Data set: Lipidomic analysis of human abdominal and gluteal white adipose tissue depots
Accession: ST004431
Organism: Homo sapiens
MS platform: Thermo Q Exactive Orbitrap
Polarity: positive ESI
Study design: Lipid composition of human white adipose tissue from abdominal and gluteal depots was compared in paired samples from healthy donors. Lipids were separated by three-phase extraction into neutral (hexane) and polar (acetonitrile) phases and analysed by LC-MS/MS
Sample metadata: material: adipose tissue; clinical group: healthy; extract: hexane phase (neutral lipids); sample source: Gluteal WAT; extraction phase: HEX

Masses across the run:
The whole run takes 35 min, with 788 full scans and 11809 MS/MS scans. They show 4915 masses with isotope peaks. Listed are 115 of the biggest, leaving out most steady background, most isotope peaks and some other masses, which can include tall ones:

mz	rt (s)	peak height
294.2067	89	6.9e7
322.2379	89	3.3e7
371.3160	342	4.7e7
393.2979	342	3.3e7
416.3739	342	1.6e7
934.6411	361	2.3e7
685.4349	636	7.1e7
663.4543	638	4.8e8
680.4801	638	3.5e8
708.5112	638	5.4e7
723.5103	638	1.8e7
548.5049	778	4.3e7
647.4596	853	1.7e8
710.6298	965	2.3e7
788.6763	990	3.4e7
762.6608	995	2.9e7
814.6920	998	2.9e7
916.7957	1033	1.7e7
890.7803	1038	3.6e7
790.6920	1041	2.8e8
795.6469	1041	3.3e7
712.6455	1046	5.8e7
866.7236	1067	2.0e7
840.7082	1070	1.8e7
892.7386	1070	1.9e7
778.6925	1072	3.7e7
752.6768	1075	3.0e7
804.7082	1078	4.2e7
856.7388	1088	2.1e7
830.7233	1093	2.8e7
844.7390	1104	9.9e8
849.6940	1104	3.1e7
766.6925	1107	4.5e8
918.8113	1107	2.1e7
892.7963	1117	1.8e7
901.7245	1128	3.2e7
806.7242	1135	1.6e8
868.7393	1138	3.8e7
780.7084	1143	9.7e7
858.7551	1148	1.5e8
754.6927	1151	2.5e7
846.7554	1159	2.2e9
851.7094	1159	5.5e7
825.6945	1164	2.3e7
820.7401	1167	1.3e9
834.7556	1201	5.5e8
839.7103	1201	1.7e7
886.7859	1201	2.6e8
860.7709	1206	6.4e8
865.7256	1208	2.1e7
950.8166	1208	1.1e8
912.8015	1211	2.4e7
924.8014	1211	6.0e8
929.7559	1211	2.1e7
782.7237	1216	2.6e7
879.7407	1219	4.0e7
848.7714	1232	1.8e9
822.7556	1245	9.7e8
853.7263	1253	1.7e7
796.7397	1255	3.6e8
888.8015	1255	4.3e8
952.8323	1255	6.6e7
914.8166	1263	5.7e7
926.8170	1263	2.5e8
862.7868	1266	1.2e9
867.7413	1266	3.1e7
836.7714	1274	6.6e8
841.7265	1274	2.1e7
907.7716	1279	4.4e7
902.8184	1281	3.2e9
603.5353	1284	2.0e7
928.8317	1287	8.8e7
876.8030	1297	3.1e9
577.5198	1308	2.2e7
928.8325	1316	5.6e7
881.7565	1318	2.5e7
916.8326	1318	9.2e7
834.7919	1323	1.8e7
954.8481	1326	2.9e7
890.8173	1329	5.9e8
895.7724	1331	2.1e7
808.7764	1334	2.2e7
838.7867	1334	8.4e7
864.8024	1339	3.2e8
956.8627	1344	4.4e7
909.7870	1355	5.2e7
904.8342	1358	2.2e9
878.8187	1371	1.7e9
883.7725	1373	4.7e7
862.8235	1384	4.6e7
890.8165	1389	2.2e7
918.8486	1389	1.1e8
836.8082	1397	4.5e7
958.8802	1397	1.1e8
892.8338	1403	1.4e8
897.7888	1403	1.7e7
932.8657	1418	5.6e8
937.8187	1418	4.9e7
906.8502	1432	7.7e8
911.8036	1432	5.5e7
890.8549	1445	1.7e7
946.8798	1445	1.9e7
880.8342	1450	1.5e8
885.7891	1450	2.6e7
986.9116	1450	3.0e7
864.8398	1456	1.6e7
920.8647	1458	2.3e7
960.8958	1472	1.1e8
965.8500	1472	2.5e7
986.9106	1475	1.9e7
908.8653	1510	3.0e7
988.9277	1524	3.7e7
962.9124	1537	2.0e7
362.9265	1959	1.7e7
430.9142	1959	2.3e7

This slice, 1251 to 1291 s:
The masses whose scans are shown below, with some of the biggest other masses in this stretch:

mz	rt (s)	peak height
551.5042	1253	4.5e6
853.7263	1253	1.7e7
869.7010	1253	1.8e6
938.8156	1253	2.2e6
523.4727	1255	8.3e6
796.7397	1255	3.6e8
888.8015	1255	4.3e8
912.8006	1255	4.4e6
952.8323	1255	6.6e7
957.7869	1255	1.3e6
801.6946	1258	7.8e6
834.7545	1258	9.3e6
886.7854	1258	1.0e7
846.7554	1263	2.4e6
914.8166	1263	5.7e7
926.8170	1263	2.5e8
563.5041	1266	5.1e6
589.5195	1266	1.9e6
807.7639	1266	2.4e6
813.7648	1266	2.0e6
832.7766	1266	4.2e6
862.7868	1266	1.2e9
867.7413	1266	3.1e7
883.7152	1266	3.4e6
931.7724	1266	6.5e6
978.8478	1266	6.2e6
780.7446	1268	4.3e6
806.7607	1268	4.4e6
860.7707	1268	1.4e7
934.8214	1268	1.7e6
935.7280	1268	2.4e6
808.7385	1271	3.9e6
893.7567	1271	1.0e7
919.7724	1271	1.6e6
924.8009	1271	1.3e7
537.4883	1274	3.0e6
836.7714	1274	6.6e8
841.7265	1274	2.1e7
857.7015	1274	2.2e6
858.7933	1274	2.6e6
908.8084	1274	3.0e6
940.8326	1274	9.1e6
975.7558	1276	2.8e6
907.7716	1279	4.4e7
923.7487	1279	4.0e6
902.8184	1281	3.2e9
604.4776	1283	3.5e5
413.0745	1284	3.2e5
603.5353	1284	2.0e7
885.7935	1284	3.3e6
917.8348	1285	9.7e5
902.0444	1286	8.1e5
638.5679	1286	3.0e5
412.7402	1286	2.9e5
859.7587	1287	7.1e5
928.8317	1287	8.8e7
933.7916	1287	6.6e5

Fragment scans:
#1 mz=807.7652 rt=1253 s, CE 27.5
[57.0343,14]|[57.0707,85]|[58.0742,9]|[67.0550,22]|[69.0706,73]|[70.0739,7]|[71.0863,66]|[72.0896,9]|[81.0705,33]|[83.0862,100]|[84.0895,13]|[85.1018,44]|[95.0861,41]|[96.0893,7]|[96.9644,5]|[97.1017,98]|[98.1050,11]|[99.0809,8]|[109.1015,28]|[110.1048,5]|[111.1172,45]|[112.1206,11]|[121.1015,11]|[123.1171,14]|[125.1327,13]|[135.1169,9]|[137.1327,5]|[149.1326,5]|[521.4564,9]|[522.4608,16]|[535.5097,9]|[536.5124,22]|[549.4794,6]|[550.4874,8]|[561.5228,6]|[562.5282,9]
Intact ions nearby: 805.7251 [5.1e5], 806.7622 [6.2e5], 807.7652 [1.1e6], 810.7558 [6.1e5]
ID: Ion formula probably C51H100NO5+.

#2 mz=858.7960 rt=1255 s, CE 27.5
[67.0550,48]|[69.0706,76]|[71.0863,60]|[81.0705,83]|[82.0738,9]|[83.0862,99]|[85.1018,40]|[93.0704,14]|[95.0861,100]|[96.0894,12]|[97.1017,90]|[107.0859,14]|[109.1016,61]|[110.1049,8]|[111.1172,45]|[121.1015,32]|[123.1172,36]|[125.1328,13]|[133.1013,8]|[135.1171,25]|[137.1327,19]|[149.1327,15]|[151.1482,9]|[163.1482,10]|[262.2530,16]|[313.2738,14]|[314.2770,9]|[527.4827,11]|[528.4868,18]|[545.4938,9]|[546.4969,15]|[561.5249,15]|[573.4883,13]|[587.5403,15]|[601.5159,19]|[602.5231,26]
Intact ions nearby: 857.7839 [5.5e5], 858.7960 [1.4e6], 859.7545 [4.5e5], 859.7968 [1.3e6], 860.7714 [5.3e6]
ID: Ion formula probably C55H104NO5+.
Fragment ions: 587.5403 C39H71O3+; 573.4883 C37H65O4+; 561.5249 C37H69O3+; 545.4938 C36H65O3+; 527.4827 C36H63O2+; 163.1482 C12H19+; 151.1482 C11H19+; 137.1327 C10H17+; 133.1013 C10H13+; 125.1328 C9H17+; 111.1172 C8H15+; 109.1016 C8H13+; 107.0859 C8H11+; 97.1017 C7H13+; 95.0861 C7H11+; 93.0704 C7H9+; 85.1018 C6H13+; 83.0862 C6H11+; 81.0705 C6H9+; 71.0863 C5H11+; 69.0706 C5H9+; 67.0550 C5H7+

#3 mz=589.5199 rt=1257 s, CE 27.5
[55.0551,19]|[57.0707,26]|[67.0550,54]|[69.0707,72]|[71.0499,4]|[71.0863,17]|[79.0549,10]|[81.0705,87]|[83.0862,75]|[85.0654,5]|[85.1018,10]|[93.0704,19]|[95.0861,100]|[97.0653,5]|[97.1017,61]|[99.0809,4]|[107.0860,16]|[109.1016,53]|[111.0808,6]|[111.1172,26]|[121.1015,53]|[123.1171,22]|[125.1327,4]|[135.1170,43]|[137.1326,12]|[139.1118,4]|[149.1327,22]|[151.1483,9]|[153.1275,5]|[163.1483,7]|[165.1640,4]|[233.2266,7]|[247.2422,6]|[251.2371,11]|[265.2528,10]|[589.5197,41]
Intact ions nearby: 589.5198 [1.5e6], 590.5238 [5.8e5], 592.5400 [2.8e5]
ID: The ion is C38H69O4+. Likely class: Glycerolipids.
Fragment ions: 589.5197 precursor; 265.2528 C18H33O+; 251.2371 C17H31O+; 247.2422 C18H31+; 233.2266 C17H29+; 165.1640 C12H21+; 163.1483 C12H19+; 153.1275 C10H17O+; 151.1483 C11H19+; 137.1326 C10H17+; 125.1327 C9H17+; 111.1172 C8H15+; 111.0808 C7H11O+; 109.1016 C8H13+; 107.0860 C8H11+; 97.1017 C7H13+; 97.0653 C6H9O+; 95.0861 C7H11+; 93.0704 C7H9+; 85.1018 C6H13+; 85.0654 C5H9O+; 83.0862 C6H11+; 81.0705 C6H9+; 79.0549 C6H7+; 71.0863 C5H11+; 69.0707 C5H9+; 67.0550 C5H7+; 57.0707 C4H9+; 55.0551 C4H7+

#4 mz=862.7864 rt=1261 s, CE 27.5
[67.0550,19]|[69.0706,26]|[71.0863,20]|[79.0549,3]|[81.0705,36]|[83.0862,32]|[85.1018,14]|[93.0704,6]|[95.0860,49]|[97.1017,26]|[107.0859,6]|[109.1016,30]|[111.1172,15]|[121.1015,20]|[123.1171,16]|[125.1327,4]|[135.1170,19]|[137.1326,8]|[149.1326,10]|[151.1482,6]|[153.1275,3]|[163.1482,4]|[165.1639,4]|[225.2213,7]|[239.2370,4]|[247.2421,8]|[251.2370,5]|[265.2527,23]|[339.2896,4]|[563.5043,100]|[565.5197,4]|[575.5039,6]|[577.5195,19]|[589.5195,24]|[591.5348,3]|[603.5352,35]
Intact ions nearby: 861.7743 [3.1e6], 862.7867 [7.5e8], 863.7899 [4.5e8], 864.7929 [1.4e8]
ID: Lipid: TG 51:2 (C54H100O6, [M+NH4]+).
Fragment ions: 603.5352 C39H71O4+; 589.5195 C38H69O4+; 577.5195 C37H69O4+; 575.5039 C37H67O4+; 565.5197 C36H69O4+; 563.5043 C36H67O4+; 265.2527 C18H33O+; 251.2370 C17H31O+; 247.2421 C18H31+; 225.2213 C15H29O+; 165.1639 C12H21+; 151.1482 C11H19+; 137.1326 C10H17+; 125.1327 C9H17+; 111.1172 C8H15+; 109.1016 C8H13+; 107.0859 C8H11+; 97.1017 C7H13+; 95.0860 C7H11+; 93.0704 C7H9+; 85.1018 C6H13+; 83.0862 C6H11+; 81.0705 C6H9+; 71.0863 C5H11+; 69.0706 C5H9+; 67.0550 C5H7+

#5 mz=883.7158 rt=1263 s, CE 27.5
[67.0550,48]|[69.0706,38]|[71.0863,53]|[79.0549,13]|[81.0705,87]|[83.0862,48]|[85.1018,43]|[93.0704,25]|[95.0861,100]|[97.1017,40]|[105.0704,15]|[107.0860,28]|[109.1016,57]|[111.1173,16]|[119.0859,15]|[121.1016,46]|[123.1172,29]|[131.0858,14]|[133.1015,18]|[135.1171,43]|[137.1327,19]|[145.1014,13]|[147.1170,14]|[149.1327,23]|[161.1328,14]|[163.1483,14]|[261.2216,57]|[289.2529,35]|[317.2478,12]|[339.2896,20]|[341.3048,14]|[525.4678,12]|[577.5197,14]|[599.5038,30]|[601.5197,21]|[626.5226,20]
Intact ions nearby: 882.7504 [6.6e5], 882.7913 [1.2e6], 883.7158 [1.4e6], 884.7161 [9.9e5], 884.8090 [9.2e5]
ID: Elutes with scan 4, and the two masses fit one molecule, C54H100O6, as [M+NH4]+ there and [M+K]+ here. So this ion is probably C54H100KO6+.
Fragment ions: 601.5197 C39H69O4+; 577.5197 C37H69O4+; 525.4678 C36H61O2+; 317.2478 C21H33O2+; 289.2529 C20H33O+; 261.2216 C18H29O+; 163.1483 C12H19+; 161.1328 C12H17+; 147.1170 C11H15+; 145.1014 C11H13+; 137.1327 C10H17+; 133.1015 C10H13+; 131.0858 C10H11+; 119.0859 C9H11+; 111.1173 C8H15+; 109.1016 C8H13+; 107.0860 C8H11+; 105.0704 C8H9+; 97.1017 C7H13+; 95.0861 C7H11+; 93.0704 C7H9+; 85.1018 C6H13+; 83.0862 C6H11+; 81.0705 C6H9+; 79.0549 C6H7+; 71.0863 C5H11+; 69.0706 C5H9+; 67.0550 C5H7+

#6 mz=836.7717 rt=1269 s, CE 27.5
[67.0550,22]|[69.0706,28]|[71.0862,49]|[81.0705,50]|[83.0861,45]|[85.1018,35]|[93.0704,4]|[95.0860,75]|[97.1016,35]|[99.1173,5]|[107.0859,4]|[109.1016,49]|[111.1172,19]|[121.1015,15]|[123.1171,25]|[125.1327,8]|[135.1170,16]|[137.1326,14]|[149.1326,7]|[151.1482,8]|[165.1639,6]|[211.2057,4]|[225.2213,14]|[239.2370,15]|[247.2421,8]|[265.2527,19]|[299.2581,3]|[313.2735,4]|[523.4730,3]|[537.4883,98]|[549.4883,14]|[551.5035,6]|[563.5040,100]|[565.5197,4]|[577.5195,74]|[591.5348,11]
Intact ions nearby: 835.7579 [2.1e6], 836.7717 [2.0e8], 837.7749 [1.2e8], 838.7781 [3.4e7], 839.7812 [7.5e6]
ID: [M+NH4]+ of TG 49:1, C52H98O6 (rule-based lipid annotation).
Fragment ions: 577.5195 C37H69O4+; 565.5197 C36H69O4+; 563.5040 C36H67O4+; 549.4883 C35H65O4+; 537.4883 C34H65O4+; 265.2527 C18H33O+; 247.2421 C18H31+; 239.2370 C16H31O+; 225.2213 C15H29O+; 165.1639 C12H21+; 151.1482 C11H19+; 137.1326 C10H17+; 125.1327 C9H17+; 111.1172 C8H15+; 109.1016 C8H13+; 107.0859 C8H11+; 99.1173 C7H15+; 97.1016 C7H13+; 95.0860 C7H11+; 93.0704 C7H9+; 85.1018 C6H13+; 83.0861 C6H11+; 81.0705 C6H9+; 71.0862 C5H11+; 69.0706 C5H9+; 67.0550 C5H7+

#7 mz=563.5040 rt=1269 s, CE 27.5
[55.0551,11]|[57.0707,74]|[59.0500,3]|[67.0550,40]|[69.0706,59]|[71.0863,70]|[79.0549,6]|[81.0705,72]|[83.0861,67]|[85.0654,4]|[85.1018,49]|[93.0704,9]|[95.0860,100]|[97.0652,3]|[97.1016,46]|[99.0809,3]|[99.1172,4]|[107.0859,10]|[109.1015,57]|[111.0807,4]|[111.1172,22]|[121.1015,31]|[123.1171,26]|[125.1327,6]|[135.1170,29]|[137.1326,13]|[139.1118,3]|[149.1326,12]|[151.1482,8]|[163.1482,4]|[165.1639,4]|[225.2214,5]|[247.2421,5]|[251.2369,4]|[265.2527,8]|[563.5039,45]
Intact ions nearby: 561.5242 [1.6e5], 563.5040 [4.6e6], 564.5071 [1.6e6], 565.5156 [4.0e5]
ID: Appears at about the same time as scan 4, which has this ion among its fragments, so it may be a piece formed before the scan. Going by this scan only: The ion is C36H67O4+. Likely class: Glycerolipids.
Fragment ions: 563.5039 precursor; 247.2421 C18H31+; 225.2214 C15H29O+; 163.1482 C12H19+; 151.1482 C11H19+; 137.1326 C10H17+; 125.1327 C9H17+; 111.1172 C8H15+; 109.1015 C8H13+; 107.0859 C8H11+; 99.1172 C7H15+; 97.1016 C7H13+; 95.0860 C7H11+; 93.0704 C7H9+; 85.1018 C6H13+; 83.0861 C6H11+; 81.0705 C6H9+; 79.0549 C6H7+; 71.0863 C5H11+; 69.0706 C5H9+; 67.0550 C5H7+; 57.0707 C4H9+; 55.0551 C4H7+

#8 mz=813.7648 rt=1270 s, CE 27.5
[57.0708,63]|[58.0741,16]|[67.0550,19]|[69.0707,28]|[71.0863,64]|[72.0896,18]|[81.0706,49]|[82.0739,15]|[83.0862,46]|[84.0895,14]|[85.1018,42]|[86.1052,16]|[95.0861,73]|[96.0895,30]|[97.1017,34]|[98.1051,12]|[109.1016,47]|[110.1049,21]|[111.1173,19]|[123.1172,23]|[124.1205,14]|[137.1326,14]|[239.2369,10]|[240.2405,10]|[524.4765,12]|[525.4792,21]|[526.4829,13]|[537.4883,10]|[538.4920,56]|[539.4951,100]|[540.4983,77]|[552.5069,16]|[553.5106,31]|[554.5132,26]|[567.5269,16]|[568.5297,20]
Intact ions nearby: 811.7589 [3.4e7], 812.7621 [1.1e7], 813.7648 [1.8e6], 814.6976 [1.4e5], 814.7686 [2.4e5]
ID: The ion is C49H101N2O6+. Another ion of the same compound would help confirm this.
Fragment ions: 137.1326 C10H17+; 111.1173 C8H15+; 109.1016 C8H13+; 97.1017 C7H13+; 95.0861 C7H11+; 85.1018 C6H13+; 83.0862 C6H11+; 81.0706 C6H9+; 71.0863 C5H11+; 69.0707 C5H9+; 67.0550 C5H7+; 57.0708 C4H9+

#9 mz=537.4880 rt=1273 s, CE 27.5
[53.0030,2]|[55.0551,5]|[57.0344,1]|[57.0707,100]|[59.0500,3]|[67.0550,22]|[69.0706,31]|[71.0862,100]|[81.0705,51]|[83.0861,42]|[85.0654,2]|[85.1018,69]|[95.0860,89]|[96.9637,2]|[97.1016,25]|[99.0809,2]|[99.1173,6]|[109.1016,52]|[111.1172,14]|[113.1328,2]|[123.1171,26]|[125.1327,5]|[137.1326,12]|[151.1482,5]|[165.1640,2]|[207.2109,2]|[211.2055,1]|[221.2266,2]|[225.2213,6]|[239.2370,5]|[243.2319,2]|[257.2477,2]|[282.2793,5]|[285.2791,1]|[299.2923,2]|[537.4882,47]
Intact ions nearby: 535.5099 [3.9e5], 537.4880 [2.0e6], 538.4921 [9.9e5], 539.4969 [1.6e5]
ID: Appears at about the same time as scan 6, which has this ion among its fragments, so it may be a piece formed before the scan. Going by this scan only: Ion formula probably C34H65O4+.
Fragment ions: 537.4882 precursor; 239.2370 C16H31O+; 225.2213 C15H29O+; 151.1482 C11H19+; 137.1326 C10H17+; 125.1327 C9H17+; 111.1172 C8H15+; 109.1016 C8H13+; 99.1173 C7H15+; 97.1016 C7H13+; 95.0860 C7H11+; 85.1018 C6H13+; 83.0861 C6H11+; 81.0705 C6H9+; 71.0862 C5H11+; 69.0706 C5H9+; 67.0550 C5H7+; 57.0707 C4H9+; 55.0551 C4H7+

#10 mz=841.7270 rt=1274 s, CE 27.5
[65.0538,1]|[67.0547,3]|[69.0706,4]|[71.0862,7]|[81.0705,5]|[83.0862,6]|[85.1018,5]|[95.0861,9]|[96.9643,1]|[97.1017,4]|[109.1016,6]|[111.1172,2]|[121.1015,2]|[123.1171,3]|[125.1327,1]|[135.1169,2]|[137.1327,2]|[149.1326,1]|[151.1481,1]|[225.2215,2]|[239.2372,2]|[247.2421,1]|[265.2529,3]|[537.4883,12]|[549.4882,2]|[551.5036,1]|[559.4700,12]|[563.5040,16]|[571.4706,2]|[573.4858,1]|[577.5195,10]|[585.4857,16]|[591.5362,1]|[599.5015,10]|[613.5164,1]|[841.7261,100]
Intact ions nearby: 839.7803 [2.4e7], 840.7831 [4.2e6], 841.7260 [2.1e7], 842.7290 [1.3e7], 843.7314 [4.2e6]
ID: Appears at about the same time as scan 6, and together they fit one molecule, C52H98O6, as [M+NH4]+ there and [M+Na]+ here. The ion is then C52H98NaO6+.
Fragment ions: 841.7261 precursor; 599.5015 C37H68NaO4+; 573.4858 C35H66NaO4+; 571.4706 C35H64NaO4+; 551.5036 C33H68NaO4+; 265.2529 C18H33O+; 247.2421 C18H31+; 239.2372 C16H31O+; 225.2215 C15H29O+; 151.1481 C11H19+; 137.1327 C10H17+; 125.1327 C9H17+; 111.1172 C8H15+; 109.1016 C8H13+; 97.1017 C7H13+; 95.0861 C7H11+; 85.1018 C6H13+; 83.0862 C6H11+; 81.0705 C6H9+; 71.0862 C5H11+; 69.0706 C5H9+; 67.0547 C5H7+

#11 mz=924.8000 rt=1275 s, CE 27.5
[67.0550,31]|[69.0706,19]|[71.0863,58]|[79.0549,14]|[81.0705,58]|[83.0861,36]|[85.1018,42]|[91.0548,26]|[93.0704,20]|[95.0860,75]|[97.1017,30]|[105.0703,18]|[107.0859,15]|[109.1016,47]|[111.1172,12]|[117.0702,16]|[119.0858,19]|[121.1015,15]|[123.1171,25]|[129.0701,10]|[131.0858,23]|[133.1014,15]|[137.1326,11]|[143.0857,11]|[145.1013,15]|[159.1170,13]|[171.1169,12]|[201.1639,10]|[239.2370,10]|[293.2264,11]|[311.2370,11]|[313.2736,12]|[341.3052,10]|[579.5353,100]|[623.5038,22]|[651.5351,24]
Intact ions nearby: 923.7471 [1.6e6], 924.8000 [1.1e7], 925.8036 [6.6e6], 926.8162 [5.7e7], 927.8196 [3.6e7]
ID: Ion C59H106NO6+, likely [M+NH4]+ of C59H102O6; structure open. Likely class: Glycerolipids.
Fragment ions: 579.5353 C37H71O4+; 239.2370 C16H31O+; 201.1639 C15H21+; 171.1169 C13H15+; 159.1170 C12H15+; 145.1013 C11H13+; 143.0857 C11H11+; 137.1326 C10H17+; 133.1014 C10H13+; 131.0858 C10H11+; 129.0701 C10H9+; 119.0858 C9H11+; 117.0702 C9H9+; 111.1172 C8H15+; 109.1016 C8H13+; 107.0859 C8H11+; 105.0703 C8H9+; 97.1017 C7H13+; 95.0860 C7H11+; 93.0704 C7H9+; 91.0548 C7H7+; 85.1018 C6H13+; 83.0861 C6H11+; 81.0705 C6H9+; 79.0549 C6H7+; 71.0863 C5H11+; 69.0706 C5H9+; 67.0550 C5H7+

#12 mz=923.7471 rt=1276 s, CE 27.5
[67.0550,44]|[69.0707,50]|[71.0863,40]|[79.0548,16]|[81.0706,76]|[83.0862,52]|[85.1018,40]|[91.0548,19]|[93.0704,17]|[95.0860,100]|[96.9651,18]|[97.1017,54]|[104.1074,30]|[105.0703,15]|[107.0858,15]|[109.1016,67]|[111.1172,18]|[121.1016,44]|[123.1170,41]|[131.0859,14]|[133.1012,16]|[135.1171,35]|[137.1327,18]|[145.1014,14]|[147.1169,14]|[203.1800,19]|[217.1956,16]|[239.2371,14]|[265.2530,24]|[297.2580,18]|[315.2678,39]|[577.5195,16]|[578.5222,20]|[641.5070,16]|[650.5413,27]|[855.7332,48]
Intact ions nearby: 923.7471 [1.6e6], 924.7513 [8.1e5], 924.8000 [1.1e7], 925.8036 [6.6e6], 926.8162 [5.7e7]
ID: Ion formula probably C57H104KO6+.
Fragment ions: 650.5413 C42H75KO2+•; 578.5222 C39H71K+•; 577.5195 C37H69O4+; 297.2580 C22H33+; 265.2530 C18H33O+; 239.2371 C16H31O+; 217.1956 C16H25+; 203.1800 C15H23+; 147.1169 C11H15+; 145.1014 C11H13+; 137.1327 C10H17+; 133.1012 C10H13+; 131.0859 C10H11+; 111.1172 C8H15+; 109.1016 C8H13+; 107.0858 C8H11+; 105.0703 C8H9+; 97.1017 C7H13+; 95.0860 C7H11+; 93.0704 C7H9+; 91.0548 C7H7+; 85.1018 C6H13+; 83.0862 C6H11+; 81.0706 C6H9+; 79.0548 C6H7+; 71.0863 C5H11+; 69.0707 C5H9+; 67.0550 C5H7+

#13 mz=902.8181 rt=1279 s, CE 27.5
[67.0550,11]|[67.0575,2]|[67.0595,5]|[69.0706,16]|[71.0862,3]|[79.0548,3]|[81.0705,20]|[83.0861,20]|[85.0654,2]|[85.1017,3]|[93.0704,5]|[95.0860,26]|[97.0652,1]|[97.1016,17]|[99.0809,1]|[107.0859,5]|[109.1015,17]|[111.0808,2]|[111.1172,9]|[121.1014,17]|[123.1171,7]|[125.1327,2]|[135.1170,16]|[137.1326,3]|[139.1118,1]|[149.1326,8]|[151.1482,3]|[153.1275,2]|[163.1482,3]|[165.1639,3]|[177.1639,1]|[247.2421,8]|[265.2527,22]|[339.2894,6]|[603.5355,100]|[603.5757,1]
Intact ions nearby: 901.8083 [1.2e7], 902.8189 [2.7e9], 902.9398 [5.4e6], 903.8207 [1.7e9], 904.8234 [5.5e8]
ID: Comes out with scan 12, and together they fit one molecule, C57H104O6, as [M+K]+ there and [M+NH4]+ here. [M+NH4]+ of TG 54:3, C57H104O6 (rule-based lipid annotation).
Fragment ions: 603.5355 C39H71O4+; 247.2421 C18H31+; 111.1172 C8H15+; 109.1015 C8H13+; 107.0859 C8H11+; 97.1016 C7H13+; 95.0860 C7H11+; 93.0704 C7H9+; 83.0861 C6H11+; 81.0705 C6H9+; 69.0706 C5H9+; 67.0550 C5H7+

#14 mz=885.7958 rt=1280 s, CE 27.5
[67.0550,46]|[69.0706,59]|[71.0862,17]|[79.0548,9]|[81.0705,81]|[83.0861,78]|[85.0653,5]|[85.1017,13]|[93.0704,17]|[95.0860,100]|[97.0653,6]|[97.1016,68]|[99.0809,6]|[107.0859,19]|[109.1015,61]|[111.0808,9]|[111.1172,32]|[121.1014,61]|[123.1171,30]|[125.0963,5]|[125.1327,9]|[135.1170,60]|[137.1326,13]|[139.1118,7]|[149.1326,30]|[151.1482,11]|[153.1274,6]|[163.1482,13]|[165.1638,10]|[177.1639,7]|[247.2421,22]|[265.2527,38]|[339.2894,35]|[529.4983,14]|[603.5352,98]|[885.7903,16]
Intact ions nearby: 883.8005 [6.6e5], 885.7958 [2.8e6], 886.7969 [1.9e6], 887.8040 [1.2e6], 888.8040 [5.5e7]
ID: Comes out with scan 13, and the two masses fit one molecule, C57H104O6, as [M+NH4]+ there and [M+H]+ here. That would make the ion C57H105O6+.
Fragment ions: 885.7903 precursor; 603.5352 C39H71O4+; 529.4983 C36H65O2+; 247.2421 C18H31+; 177.1639 C13H21+; 165.1638 C12H21+; 163.1482 C12H19+; 153.1274 C10H17O+; 151.1482 C11H19+; 139.1118 C9H15O+; 137.1326 C10H17+; 125.1327 C9H17+; 125.0963 C8H13O+; 111.1172 C8H15+; 111.0808 C7H11O+; 109.1015 C8H13+; 107.0859 C8H11+; 99.0809 C6H11O+; 97.1016 C7H13+; 97.0653 C6H9O+; 95.0860 C7H11+; 93.0704 C7H9+; 85.1017 C6H13+; 85.0653 C5H9O+; 83.0861 C6H11+; 81.0705 C6H9+; 79.0548 C6H7+; 71.0862 C5H11+; 69.0706 C5H9+; 67.0550 C5H7+

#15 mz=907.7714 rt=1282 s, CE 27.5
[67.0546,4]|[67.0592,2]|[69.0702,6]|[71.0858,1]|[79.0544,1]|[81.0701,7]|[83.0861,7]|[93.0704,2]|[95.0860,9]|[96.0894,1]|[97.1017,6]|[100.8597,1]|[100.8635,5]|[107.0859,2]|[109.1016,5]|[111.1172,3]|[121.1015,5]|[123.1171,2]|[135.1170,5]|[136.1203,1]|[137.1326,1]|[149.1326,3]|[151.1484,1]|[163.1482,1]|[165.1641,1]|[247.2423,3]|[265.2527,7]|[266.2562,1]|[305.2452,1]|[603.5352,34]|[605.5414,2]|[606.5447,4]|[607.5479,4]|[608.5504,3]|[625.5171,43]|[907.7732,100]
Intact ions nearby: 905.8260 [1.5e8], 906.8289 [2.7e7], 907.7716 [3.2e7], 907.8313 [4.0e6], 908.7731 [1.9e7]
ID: Appears at about the same time as scan 13, and together they fit one molecule, C57H104O6, as [M+NH4]+ there and [M+Na]+ here. Level 3: C57H104O6 | [M+Na]+ | TG 54:3 or isomer. Class: triacylglycerol.
Fragment ions: 907.7732 precursor; 625.5171 C39H70NaO4+; 265.2527 C18H33O+; 247.2423 C18H31+; 165.1641 C12H21+; 163.1482 C12H19+; 151.1484 C11H19+; 137.1326 C10H17+; 111.1172 C8H15+; 109.1016 C8H13+; 107.0859 C8H11+; 97.1017 C7H13+; 95.0860 C7H11+; 93.0704 C7H9+; 83.0861 C6H11+; 81.0701 C6H9+; 69.0702 C5H9+

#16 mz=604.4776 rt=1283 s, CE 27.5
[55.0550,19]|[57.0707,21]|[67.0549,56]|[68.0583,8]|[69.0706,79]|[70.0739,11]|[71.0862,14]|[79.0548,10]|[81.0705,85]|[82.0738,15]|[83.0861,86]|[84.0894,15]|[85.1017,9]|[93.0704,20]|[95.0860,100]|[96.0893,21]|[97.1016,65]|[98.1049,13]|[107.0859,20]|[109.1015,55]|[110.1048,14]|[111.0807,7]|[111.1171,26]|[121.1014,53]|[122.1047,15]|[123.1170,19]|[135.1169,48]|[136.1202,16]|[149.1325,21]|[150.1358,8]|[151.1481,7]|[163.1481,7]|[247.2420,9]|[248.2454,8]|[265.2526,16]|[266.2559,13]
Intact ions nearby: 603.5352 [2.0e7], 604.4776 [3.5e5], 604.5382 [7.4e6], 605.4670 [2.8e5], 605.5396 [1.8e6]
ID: Low-mass fragments fit 111.1171 C8H15+, 111.0807 C7H11O+, 109.1015 C8H13+, 107.0859 C8H11+, 97.1016 C7H13+, 95.0860 C7H11+, 93.0704 C7H9+, 85.1017 C6H13+, 83.0861 C6H11+, 81.0705 C6H9+, 79.0548 C6H7+, 71.0862 C5H11+, 69.0706 C5H9+, 67.0549 C5H7+. Formula candidates: C33H66NO8+, score 0.28. The spectrum may be mixed.

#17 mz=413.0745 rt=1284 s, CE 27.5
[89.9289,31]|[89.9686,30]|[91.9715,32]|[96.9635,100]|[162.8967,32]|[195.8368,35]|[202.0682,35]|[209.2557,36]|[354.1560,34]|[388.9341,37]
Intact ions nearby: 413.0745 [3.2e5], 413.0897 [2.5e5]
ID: Reads as inorganic or metal-containing ion.

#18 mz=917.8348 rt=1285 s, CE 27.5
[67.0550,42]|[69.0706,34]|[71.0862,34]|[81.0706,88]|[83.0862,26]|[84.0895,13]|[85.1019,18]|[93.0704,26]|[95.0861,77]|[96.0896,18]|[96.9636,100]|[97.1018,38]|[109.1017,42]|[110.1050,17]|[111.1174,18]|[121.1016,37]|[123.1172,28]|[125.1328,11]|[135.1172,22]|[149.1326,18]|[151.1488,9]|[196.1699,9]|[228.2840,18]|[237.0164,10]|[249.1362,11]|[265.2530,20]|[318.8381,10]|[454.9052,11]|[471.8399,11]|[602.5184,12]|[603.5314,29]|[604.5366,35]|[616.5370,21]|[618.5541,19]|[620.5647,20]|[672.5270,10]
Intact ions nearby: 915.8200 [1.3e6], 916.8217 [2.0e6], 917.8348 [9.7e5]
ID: The ion is C58H110NO6+. Likely class: Glycerolipids. What was isolated is the M+1 isotope of that ion.

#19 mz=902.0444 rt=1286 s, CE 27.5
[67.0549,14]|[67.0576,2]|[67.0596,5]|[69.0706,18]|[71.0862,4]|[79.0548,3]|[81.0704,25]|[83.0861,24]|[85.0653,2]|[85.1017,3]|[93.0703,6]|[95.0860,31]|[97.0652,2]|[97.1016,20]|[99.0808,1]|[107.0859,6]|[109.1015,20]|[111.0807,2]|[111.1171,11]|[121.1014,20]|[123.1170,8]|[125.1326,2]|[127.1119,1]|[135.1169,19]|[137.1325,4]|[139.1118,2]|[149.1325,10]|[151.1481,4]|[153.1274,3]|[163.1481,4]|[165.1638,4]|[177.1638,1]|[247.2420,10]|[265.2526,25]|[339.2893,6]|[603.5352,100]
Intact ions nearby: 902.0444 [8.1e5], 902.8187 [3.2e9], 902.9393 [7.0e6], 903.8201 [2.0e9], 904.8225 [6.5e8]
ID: Low-mass fragments fit 111.1171 C8H15+, 109.1015 C8H13+, 107.0859 C8H11+, 97.1016 C7H13+, 95.0860 C7H11+, 93.0703 C7H9+, 83.0861 C6H11+, 81.0704 C6H9+, 69.0706 C5H9+, 67.0549 C5H7+. The spectrum may be mixed.

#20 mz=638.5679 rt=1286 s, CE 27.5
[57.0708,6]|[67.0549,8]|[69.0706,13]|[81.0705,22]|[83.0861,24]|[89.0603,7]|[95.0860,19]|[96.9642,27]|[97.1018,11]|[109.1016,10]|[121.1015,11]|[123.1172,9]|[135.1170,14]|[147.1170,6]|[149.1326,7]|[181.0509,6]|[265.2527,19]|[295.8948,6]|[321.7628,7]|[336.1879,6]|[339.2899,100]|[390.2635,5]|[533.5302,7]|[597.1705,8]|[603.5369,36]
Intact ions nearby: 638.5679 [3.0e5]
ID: Low-mass fragments fit 147.1170 C11H15+, 109.1016 C8H13+, 97.1018 C7H13+, 95.0860 C7H11+, 89.0603 C4H9O2+, 83.0861 C6H11+, 81.0705 C6H9+, 69.0706 C5H9+, 67.0549 C5H7+.

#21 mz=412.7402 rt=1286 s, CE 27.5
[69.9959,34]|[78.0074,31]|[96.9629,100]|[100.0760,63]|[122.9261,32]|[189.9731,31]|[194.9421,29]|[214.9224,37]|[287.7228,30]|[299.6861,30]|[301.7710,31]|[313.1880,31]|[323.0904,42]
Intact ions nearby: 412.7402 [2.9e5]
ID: Reads as inorganic or metal-containing ion.

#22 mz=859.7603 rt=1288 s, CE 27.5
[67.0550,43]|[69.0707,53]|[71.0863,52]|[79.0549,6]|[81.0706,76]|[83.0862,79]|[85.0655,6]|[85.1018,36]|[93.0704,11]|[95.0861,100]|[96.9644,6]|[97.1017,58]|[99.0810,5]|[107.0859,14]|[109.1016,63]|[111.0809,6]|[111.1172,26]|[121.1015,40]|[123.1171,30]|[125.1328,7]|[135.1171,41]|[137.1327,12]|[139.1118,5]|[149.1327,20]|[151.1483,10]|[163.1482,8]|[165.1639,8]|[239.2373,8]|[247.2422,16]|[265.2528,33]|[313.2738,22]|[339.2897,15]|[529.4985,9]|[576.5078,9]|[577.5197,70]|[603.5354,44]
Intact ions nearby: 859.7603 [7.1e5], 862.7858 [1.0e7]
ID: Low-mass fragments fit 151.1483 C11H19+, 139.1118 C9H15O+, 137.1327 C10H17+, 125.1328 C9H17+, 111.1172 C8H15+, 111.0809 C7H11O+, 109.1016 C8H13+, 107.0859 C8H11+, 97.1017 C7H13+, 95.0861 C7H11+, 93.0704 C7H9+, 85.1018 C6H13+, 85.0655 C5H9O+, 83.0862 C6H11+, 81.0706 C6H9+, 79.0549 C6H7+, 71.0863 C5H11+, 69.0707 C5H9+, 67.0550 C5H7+.

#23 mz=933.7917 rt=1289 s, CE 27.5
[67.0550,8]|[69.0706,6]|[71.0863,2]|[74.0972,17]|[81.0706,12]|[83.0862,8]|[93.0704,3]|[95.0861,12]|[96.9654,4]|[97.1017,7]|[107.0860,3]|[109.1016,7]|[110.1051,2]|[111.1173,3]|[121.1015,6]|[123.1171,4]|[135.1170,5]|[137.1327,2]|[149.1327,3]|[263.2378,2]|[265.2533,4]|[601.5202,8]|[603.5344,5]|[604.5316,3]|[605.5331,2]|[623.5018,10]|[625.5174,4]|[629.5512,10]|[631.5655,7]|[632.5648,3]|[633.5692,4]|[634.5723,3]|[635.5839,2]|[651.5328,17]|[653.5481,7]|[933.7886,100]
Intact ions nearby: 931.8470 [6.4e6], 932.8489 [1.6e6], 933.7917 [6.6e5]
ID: Ion formula probably C59H106NaO6+. Likely class: Glycerolipids. Another ion of the same compound would help confirm this.
Fragment ions: 933.7886 precursor; 651.5328 C41H72NaO4+; 634.5723 C44H74O2+•; 631.5655 C39H76NaO4+; 625.5174 C39H70NaO4+; 623.5018 C39H68NaO4+; 605.5331 C42H69O2+; 603.5344 C37H72NaO4+; 265.2533 C18H33O+; 263.2378 C18H31O+; 137.1327 C10H17+; 111.1173 C8H15+; 109.1016 C8H13+; 107.0860 C8H11+; 97.1017 C7H13+; 95.0861 C7H11+; 93.0704 C7H9+; 83.0862 C6H11+; 81.0706 C6H9+; 71.0863 C5H11+; 69.0706 C5H9+; 67.0550 C5H7+

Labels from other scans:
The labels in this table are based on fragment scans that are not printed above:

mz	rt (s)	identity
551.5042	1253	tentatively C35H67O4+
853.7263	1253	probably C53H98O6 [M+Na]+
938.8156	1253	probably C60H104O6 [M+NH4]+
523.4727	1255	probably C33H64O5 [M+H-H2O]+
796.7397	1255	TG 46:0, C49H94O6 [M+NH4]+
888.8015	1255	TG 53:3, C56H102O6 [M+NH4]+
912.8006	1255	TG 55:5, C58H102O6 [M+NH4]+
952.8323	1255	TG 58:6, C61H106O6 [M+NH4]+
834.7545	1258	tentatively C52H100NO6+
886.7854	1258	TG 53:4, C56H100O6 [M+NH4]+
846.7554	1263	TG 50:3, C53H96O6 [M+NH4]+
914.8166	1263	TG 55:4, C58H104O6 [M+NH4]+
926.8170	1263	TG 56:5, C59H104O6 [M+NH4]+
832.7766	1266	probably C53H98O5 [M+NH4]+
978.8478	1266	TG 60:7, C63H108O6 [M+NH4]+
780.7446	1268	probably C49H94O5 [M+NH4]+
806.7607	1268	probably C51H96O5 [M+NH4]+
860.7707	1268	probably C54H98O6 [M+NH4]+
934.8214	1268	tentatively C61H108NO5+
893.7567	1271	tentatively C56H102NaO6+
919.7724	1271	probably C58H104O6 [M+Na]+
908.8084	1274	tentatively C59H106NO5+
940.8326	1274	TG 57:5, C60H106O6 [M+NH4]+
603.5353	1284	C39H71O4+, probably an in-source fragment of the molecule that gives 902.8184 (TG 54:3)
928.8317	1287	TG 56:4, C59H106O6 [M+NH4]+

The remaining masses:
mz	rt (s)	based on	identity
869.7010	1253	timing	probably [M+K]+ of the molecule that gives 853.7263 (C53H98O6)
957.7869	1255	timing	probably [M+Na]+ of the molecule that gives 952.8323 (TG 58:6)
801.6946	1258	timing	probably [M+Na]+ of the molecule that gives 796.7397 (TG 46:0)
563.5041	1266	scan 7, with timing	C36H67O4+, probably an in-source fragment of the molecule that gives 862.7868 (TG 51:2)
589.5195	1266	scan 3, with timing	C38H69O4+, probably an in-source fragment of the molecule that gives 862.7868 (TG 51:2)
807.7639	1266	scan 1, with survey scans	probably an isotope peak of 806.7607
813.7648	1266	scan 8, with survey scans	probably an isotope peak of 810.7556, and not the ion that its scan alone suggests
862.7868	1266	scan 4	TG 51:2, C54H100O6 [M+NH4]+
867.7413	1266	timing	probably [M+Na]+ of the molecule that gives 862.7868 (TG 51:2)
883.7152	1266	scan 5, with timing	probably [M+K]+ of the molecule that gives 862.7868 (TG 51:2)
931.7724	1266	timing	probably [M+Na]+ of the molecule that gives 926.8170 (TG 56:5)
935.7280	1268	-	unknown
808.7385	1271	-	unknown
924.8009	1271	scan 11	probably C59H102O6 [M+NH4]+
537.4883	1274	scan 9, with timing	C34H65O4+, probably an in-source fragment of the molecule that gives 836.7714 (TG 49:1)
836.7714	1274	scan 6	TG 49:1, C52H98O6 [M+NH4]+
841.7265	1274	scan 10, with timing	probably [M+Na]+ of the molecule that gives 836.7714 (TG 49:1)
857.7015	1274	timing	probably [M+K]+ of the molecule that gives 836.7714 (TG 49:1)
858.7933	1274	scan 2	tentatively C55H104NO5+
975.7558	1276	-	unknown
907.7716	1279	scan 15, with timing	probably [M+Na]+ of the molecule that gives 902.8184 (TG 54:3)
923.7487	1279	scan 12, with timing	probably [M+K]+ of the molecule that gives 902.8184 (TG 54:3)
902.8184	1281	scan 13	TG 54:3, C57H104O6 [M+NH4]+
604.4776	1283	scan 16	unknown
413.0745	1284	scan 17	probably an inorganic or metal-containing ion
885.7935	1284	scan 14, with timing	probably [M+H]+ of the molecule that gives 902.8184 (TG 54:3)
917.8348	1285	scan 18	perhaps an isotope peak of C58H110NO6+
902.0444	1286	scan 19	unknown
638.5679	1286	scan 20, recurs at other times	unknown (perhaps background, or a peak's tail)
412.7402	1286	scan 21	probably an inorganic or metal-containing ion
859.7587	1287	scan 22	unknown
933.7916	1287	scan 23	tentatively C59H106NaO6+

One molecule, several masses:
- At 1253 s, 2 masses probably come from one molecule, C53H98O6: 853.7263 [M+Na]+ and 869.7010 [M+K]+.
- At 1255 s, 2 masses probably come from one molecule, TG 46:0 (C49H94O6): 796.7397 [M+NH4]+ and 801.6946 [M+Na]+.
- At 1255 s, 2 masses probably come from one molecule, TG 58:6 (C61H106O6): 952.8323 [M+NH4]+ and 957.7869 [M+Na]+.
- At 1263 s, 2 masses probably come from one molecule, TG 56:5 (C59H104O6): 926.8170 [M+NH4]+ and 931.7724 [M+Na]+.
- At 1266 s, 5 masses probably come from one molecule, TG 51:2 (C54H100O6): 862.7868 [M+NH4]+, 867.7413 [M+Na]+, 883.7152 [M+K]+, 563.5041 fragment and 589.5195 fragment.
- At 1274 s, 4 masses probably come from one molecule, TG 49:1 (C52H98O6): 836.7714 [M+NH4]+, 841.7265 [M+Na]+, 857.7015 [M+K]+ and 537.4883 fragment.
- At 1281 s, 5 masses probably come from one molecule, TG 54:3 (C57H104O6): 902.8184 [M+NH4]+, 885.7935 [M+H]+, 907.7716 [M+Na]+, 923.7487 [M+K]+ and 603.5353 fragment.